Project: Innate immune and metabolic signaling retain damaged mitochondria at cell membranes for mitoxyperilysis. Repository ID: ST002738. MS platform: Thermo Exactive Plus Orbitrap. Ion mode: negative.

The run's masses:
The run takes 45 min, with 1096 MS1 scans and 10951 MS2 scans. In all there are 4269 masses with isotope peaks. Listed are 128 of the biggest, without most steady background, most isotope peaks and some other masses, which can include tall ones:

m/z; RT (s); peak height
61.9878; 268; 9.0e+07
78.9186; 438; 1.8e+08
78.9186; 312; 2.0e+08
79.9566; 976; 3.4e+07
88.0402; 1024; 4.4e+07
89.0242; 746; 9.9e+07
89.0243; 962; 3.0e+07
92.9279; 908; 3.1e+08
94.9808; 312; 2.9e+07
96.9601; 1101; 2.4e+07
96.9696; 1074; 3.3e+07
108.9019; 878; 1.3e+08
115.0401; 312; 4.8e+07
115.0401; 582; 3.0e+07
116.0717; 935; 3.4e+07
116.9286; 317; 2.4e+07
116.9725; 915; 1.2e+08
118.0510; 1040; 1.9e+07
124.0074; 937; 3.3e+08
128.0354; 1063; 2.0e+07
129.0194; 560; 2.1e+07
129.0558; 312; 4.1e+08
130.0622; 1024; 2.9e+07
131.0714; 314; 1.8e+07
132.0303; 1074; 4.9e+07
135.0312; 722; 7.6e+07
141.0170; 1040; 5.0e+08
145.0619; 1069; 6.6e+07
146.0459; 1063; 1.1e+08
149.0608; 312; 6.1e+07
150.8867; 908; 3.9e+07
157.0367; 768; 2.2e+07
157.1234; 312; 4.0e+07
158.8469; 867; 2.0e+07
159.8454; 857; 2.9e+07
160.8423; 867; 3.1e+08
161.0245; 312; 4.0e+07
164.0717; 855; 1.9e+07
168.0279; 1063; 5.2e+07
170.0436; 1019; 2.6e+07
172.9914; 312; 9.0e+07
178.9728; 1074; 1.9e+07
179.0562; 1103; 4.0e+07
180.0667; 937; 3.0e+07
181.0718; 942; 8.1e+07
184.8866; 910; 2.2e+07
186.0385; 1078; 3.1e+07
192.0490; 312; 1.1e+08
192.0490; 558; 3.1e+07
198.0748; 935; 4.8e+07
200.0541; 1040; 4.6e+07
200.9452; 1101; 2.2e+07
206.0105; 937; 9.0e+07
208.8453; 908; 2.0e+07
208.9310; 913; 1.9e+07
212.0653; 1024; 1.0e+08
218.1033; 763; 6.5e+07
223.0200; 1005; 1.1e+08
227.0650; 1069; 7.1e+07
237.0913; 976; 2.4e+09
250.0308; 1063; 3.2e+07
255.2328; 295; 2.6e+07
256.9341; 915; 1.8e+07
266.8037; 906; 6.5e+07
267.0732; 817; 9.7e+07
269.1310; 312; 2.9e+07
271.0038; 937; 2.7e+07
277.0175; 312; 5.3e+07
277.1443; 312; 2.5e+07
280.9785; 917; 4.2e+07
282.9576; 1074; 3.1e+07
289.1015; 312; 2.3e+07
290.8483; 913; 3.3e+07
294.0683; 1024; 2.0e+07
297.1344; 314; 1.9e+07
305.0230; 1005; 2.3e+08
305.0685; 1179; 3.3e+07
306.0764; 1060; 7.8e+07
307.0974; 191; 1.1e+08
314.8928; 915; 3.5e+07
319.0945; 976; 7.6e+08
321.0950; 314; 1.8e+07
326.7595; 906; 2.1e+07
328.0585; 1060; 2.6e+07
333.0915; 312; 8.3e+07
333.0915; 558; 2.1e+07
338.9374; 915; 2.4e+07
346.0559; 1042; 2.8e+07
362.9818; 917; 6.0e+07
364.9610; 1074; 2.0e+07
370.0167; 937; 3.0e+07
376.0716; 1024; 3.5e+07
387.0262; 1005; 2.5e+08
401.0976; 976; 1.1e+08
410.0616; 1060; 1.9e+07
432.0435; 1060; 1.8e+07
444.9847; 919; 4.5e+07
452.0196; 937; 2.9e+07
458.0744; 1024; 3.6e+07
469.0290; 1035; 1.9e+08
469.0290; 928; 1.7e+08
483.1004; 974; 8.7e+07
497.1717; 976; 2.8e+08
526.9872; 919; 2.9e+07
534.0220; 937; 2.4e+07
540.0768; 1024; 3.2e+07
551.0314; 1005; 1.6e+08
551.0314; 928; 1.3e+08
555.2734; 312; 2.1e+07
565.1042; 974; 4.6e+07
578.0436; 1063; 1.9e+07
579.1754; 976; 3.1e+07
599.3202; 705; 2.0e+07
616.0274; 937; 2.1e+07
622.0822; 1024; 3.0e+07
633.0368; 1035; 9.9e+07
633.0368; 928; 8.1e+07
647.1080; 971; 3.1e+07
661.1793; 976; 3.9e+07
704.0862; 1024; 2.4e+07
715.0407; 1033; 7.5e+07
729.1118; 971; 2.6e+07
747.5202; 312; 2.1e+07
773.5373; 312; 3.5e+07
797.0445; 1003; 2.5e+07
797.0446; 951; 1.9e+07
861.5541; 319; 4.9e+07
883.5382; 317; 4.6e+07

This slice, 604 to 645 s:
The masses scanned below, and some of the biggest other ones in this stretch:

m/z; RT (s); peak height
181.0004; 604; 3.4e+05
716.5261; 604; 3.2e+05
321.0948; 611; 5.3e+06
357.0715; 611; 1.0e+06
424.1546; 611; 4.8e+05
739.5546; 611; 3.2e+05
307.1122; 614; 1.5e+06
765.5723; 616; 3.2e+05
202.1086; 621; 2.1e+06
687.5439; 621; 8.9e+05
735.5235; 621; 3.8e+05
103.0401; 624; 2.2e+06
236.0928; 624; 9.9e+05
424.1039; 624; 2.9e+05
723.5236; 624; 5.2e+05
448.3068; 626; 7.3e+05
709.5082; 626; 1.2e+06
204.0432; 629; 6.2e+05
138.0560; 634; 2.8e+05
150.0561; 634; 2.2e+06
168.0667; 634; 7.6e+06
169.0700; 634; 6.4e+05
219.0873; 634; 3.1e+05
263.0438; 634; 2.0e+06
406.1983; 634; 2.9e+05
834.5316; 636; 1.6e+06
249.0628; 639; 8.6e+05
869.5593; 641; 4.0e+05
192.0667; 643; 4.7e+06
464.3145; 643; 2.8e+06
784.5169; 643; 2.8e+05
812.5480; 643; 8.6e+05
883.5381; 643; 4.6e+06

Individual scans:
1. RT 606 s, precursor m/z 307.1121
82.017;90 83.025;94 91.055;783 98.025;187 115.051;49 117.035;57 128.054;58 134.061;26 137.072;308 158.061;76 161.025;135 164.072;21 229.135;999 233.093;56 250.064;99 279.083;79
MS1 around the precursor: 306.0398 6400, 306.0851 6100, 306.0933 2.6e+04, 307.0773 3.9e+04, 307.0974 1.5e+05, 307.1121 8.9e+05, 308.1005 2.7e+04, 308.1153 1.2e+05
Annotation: Tentatively benzylpenilloic acid, CC1(C)SC(CNC(=O)Cc2ccccc2)NC1C(=O)O (C15H20N2O3S, [M-H]-). Likely class: Carboxylic acids and derivatives.
Structure candidates for C15H20N2O3S [M-H]-, most likely first: benzylpenilloic acid, CC1(C)SC(CNC(=O)Cc2ccccc2)NC1C(=O)O 56%; CC1(C)CNC(C(NC(=O)Cc2ccccc2)C(=O)O)S1 3%; not listed 41%

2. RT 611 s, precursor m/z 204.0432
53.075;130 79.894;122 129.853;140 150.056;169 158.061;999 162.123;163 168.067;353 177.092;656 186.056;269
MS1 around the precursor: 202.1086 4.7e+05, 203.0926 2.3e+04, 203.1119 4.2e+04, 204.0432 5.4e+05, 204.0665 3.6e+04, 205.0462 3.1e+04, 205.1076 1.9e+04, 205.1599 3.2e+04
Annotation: The ion is C8H11ClNO3-. This ion alone may not settle the call.

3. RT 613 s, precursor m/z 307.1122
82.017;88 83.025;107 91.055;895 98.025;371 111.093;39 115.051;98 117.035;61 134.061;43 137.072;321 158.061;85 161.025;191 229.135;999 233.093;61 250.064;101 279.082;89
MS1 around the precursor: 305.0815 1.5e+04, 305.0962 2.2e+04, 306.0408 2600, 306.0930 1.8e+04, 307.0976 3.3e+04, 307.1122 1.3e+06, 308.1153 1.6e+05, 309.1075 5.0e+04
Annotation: Assigned product ions: 229.135 C14H17N2O-, 161.025 C9H5O3-, 137.072 C7H9N2O-, 98.025 C4H4NO2-, 91.055 C7H7-, 83.025 C3H3N2O-. Tentatively benzylpenilloic acid, CC1(C)SC(CNC(=O)Cc2ccccc2)NC1C(=O)O (C15H20N2O3S, [M-H]-). Likely class: Carboxylic acids and derivatives.
Structure candidates for C15H20N2O3S [M-H]-, most likely first: benzylpenilloic acid, CC1(C)SC(CNC(=O)Cc2ccccc2)NC1C(=O)O 56%; CC1(C)CNC(C(NC(=O)Cc2ccccc2)C(=O)O)S1 3%; not listed 41%

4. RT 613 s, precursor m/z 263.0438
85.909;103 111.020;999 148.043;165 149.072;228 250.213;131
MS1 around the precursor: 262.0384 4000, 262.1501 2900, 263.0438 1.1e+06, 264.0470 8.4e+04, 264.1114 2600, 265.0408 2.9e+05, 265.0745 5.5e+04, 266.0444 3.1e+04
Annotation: Fragments: 149.072 C8H9N2O-, 111.020 C4H3N2O2-. [M+Cl]- of C9H12N2O5; a weak lead is deoxyuridine, O=c1ccn(C2CC(O)C(CO)O2)c(=O)[nH]1 or something close to it.
Structure candidates for C9H12N2O5 [M+Cl]-, most likely first: deoxyuridine, O=c1ccn(C2CC(O)C(CO)O2)c(=O)[nH]1 47%; not listed 53%

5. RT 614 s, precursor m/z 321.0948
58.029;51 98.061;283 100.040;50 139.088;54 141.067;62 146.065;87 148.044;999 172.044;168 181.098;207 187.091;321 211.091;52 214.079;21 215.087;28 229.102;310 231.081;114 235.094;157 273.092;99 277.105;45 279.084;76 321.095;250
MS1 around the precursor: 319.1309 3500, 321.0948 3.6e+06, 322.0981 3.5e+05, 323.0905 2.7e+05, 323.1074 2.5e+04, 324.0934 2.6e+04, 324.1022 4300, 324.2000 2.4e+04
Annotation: Peaks explained: 229.102 C10H17N2O2S-, 187.091 C8H15N2OS-, 181.098 C9H13N2O2-, 172.044 C7H10NO2S-, 148.044 C5H10NO2S-, 98.061 C5H8NO-. [M-H]- of C12H22N2O4S2; probably CSCCC(NC(=O)C(CCSC)NC(C)=O)C(=O)O or a near isomer. Likely class: Carboxylic acids and derivatives.

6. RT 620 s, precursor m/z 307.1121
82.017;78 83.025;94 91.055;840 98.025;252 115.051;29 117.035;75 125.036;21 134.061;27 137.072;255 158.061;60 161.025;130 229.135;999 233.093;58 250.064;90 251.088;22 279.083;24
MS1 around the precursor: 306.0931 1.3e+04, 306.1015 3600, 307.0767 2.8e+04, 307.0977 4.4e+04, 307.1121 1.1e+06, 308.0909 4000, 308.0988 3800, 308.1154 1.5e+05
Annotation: Fragments: 229.135 C14H17N2O-, 137.072 C7H9N2O-, 91.055 C7H7-. Tentatively benzylpenilloic acid, CC1(C)SC(CNC(=O)Cc2ccccc2)NC1C(=O)O (C15H20N2O3S, [M-H]-). Likely class: Carboxylic acids and derivatives.
Structure candidates for C15H20N2O3S [M-H]-, most likely first: benzylpenilloic acid, CC1(C)SC(CNC(=O)Cc2ccccc2)NC1C(=O)O 56%; CC1(C)CNC(C(NC(=O)Cc2ccccc2)C(=O)O)S1 3%; not listed 41%

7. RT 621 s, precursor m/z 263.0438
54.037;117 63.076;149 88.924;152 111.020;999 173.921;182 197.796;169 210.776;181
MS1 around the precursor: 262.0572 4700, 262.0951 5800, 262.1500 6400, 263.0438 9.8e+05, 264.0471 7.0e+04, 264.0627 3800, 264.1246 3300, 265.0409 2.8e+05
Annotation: [M+Cl]- of C9H12N2O5; a weak lead is deoxyuridine, O=c1ccn(C2CC(O)C(CO)O2)c(=O)[nH]1 or something close to it.
Structure candidates for C9H12N2O5 [M+Cl]-, most likely first: deoxyuridine, O=c1ccn(C2CC(O)C(CO)O2)c(=O)[nH]1 49%; not listed 51%

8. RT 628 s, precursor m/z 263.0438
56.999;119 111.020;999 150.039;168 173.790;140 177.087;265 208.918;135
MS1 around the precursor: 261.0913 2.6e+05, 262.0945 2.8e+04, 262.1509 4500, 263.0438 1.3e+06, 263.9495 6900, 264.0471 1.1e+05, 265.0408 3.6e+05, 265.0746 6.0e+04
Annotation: [M+Cl]- of C9H12N2O5; a weak lead is deoxyuridine, O=c1ccn(C2CC(O)C(CO)O2)c(=O)[nH]1 or something close to it. This scan alone may not settle the call.
Structure candidates for C9H12N2O5 [M+Cl]-, most likely first: deoxyuridine, O=c1ccn(C2CC(O)C(CO)O2)c(=O)[nH]1 35%; CC1OC(n2ccc(=O)[nH]c2=O)C(O)C1O 5%; not listed 60%

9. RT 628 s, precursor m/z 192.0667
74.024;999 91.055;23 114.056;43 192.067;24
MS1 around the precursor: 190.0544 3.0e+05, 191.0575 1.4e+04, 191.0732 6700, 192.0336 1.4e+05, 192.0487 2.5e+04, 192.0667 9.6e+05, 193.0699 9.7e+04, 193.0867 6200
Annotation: Likely formula C10H11NO3 ([M-H]-, ion C10H10NO3-).

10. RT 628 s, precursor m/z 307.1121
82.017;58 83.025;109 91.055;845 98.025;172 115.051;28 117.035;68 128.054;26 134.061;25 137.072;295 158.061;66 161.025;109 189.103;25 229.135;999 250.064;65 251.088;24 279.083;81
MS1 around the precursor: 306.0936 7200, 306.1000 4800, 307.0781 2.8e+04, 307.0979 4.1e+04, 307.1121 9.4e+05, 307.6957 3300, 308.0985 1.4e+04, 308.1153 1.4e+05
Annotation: Assigned product ions: 229.135 C14H17N2O-, 137.072 C7H9N2O-, 98.025 C4H4NO2-, 91.055 C7H7-. Tentatively benzylpenilloic acid, CC1(C)SC(CNC(=O)Cc2ccccc2)NC1C(=O)O (C15H20N2O3S, [M-H]-). Likely class: Carboxylic acids and derivatives.
Structure candidates for C15H20N2O3S [M-H]-, most likely first: benzylpenilloic acid, CC1(C)SC(CNC(=O)Cc2ccccc2)NC1C(=O)O 56%; CC1(C)CNC(C(NC(=O)Cc2ccccc2)C(=O)O)S1 3%; not listed 41%

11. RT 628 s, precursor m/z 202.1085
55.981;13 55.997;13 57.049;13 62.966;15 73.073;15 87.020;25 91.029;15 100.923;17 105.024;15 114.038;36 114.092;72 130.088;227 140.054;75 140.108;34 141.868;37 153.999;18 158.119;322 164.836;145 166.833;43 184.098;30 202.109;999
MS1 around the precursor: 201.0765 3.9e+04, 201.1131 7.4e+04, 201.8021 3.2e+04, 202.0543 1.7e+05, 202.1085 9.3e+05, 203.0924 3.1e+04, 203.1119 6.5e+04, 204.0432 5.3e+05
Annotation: Likely formula C9H17NO4 ([M-H]-, ion C9H16NO4-). Likely class: Carboxylic acids and derivatives. This scan alone may not settle the call.
Structure candidates for C9H17NO4 [M-H]-, most likely first: N-Lactoyl-leucine (N-Lac-Leu), CC(C)CC(NC(=O)C(C)O)C(=O)O 22%; N-Lactoyl-isoleucine (N-Lac-Ile), CCC(C)C(NC(=O)C(C)O)C(=O)O (in silico) 4%; not listed 74%

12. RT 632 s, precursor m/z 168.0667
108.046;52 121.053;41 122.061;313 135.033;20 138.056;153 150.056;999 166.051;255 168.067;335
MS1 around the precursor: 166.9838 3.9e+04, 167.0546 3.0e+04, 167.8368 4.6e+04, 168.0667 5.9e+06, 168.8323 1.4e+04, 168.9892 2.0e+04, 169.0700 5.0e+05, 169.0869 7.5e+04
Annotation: Neutral losses: H2O (water) to 150.056, CH2O (formaldehyde) to 138.056. pyridoxine, C8H11NO3, [M-H]-, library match (level 2). SMILES Cc1ncc(CO)c(CO)c1O. Belongs to Organoheterocyclic compounds > Pyridines and derivatives.

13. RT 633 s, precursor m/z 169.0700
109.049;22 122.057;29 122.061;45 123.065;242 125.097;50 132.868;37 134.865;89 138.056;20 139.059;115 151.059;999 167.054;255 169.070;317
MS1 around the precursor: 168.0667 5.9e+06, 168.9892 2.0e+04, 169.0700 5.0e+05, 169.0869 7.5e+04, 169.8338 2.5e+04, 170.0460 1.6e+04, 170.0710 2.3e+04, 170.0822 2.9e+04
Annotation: The ion is C8H10NO3-. The selected precursor is its M+1 isotope peak.

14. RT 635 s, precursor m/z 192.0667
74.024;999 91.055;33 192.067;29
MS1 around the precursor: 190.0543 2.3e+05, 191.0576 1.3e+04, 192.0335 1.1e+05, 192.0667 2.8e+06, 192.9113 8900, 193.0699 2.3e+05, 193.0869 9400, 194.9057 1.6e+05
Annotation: Likely formula C10H11NO3 ([M-H]-, ion C10H10NO3-).

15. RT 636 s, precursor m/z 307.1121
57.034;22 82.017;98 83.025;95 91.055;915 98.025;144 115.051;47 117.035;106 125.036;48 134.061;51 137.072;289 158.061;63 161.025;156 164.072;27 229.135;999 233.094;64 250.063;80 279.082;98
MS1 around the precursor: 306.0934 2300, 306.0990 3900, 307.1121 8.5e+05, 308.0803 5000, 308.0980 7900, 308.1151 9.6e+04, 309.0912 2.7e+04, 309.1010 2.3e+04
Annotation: Fragment formulas: 229.135 C14H17N2O-, 161.025 C9H5O3-, 137.072 C7H9N2O-, 91.055 C7H7-. Tentatively benzylpenilloic acid, CC1(C)SC(CNC(=O)Cc2ccccc2)NC1C(=O)O (C15H20N2O3S, [M-H]-). Likely class: Carboxylic acids and derivatives.
Structure candidates for C15H20N2O3S [M-H]-, most likely first: benzylpenilloic acid, CC1(C)SC(CNC(=O)Cc2ccccc2)NC1C(=O)O 56%; CC1(C)CNC(C(NC(=O)Cc2ccccc2)C(=O)O)S1 3%; not listed 41%

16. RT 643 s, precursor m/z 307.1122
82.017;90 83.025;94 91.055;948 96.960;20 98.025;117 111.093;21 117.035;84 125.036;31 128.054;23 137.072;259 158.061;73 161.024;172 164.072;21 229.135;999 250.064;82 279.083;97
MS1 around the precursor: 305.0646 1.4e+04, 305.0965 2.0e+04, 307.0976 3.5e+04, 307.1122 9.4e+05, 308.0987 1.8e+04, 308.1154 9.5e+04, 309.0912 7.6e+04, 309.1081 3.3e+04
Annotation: Tentatively benzylpenilloic acid, CC1(C)SC(CNC(=O)Cc2ccccc2)NC1C(=O)O (C15H20N2O3S, [M-H]-). Likely class: Carboxylic acids and derivatives.
Structure candidates for C15H20N2O3S [M-H]-, most likely first: benzylpenilloic acid, CC1(C)SC(CNC(=O)Cc2ccccc2)NC1C(=O)O 56%; CC1(C)CNC(C(NC(=O)Cc2ccccc2)C(=O)O)S1 3%; not listed 41%

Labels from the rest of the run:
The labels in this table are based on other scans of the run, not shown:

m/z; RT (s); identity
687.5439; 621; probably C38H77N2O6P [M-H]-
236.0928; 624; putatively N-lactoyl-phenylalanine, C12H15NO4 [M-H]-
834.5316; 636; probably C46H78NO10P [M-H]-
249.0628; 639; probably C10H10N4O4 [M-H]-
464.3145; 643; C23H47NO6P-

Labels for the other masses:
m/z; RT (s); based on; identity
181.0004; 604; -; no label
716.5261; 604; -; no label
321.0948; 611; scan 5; likely CSCCC(NC(=O)C(CCSC)NC(C)=O)C(=O)O or an isomer, C12H22N2O4S2 [M-H]-
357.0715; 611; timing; probably [M+Cl]- of the molecule that gives 321.0948 (likely CSCCC(NC(=O)C(CCSC)NC(C)=O)C(=O)O or an isomer)
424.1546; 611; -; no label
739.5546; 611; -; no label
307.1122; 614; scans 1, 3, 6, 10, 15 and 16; tentatively benzylpenilloic acid, C15H20N2O3S [M-H]-
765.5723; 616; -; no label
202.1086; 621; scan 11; probably C9H17NO4 [M-H]-
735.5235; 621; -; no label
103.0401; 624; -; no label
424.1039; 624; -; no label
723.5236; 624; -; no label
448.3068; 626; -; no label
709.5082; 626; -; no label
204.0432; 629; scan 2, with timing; probably [M+Cl]- of the molecule that gives 168.0667 (putatively pyridoxine)
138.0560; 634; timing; probably an in-source fragment of the molecule that gives 168.0667 (putatively pyridoxine)
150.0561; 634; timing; probably [M-H-H2O]- of the molecule that gives 168.0667 (putatively pyridoxine)
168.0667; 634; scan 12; putatively pyridoxine, C8H11NO3 [M-H]-
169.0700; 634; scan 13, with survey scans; probably an isotope peak of 168.0667
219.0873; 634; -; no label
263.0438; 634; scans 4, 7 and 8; tentatively deoxyuridine or an isomer, C9H12N2O5 [M+Cl]-
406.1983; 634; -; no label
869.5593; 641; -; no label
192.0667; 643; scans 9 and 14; probably C10H11NO3 [M-H]-
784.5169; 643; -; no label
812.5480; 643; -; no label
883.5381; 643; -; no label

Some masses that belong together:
- At 611 s, 2 masses probably come from one molecule, likely CSCCC(NC(=O)C(CCSC)NC(C)=O)C(=O)O or an isomer (C12H22N2O4S2): 321.0948 [M-H]- and 357.0715 [M+Cl]-.
- At 634 s, 4 masses probably come from one molecule, putatively pyridoxine (C8H11NO3): 168.0667 [M-H]-, 204.0432 [M+Cl]-, 150.0561 [M-H-H2O]- and 138.0560 fragment.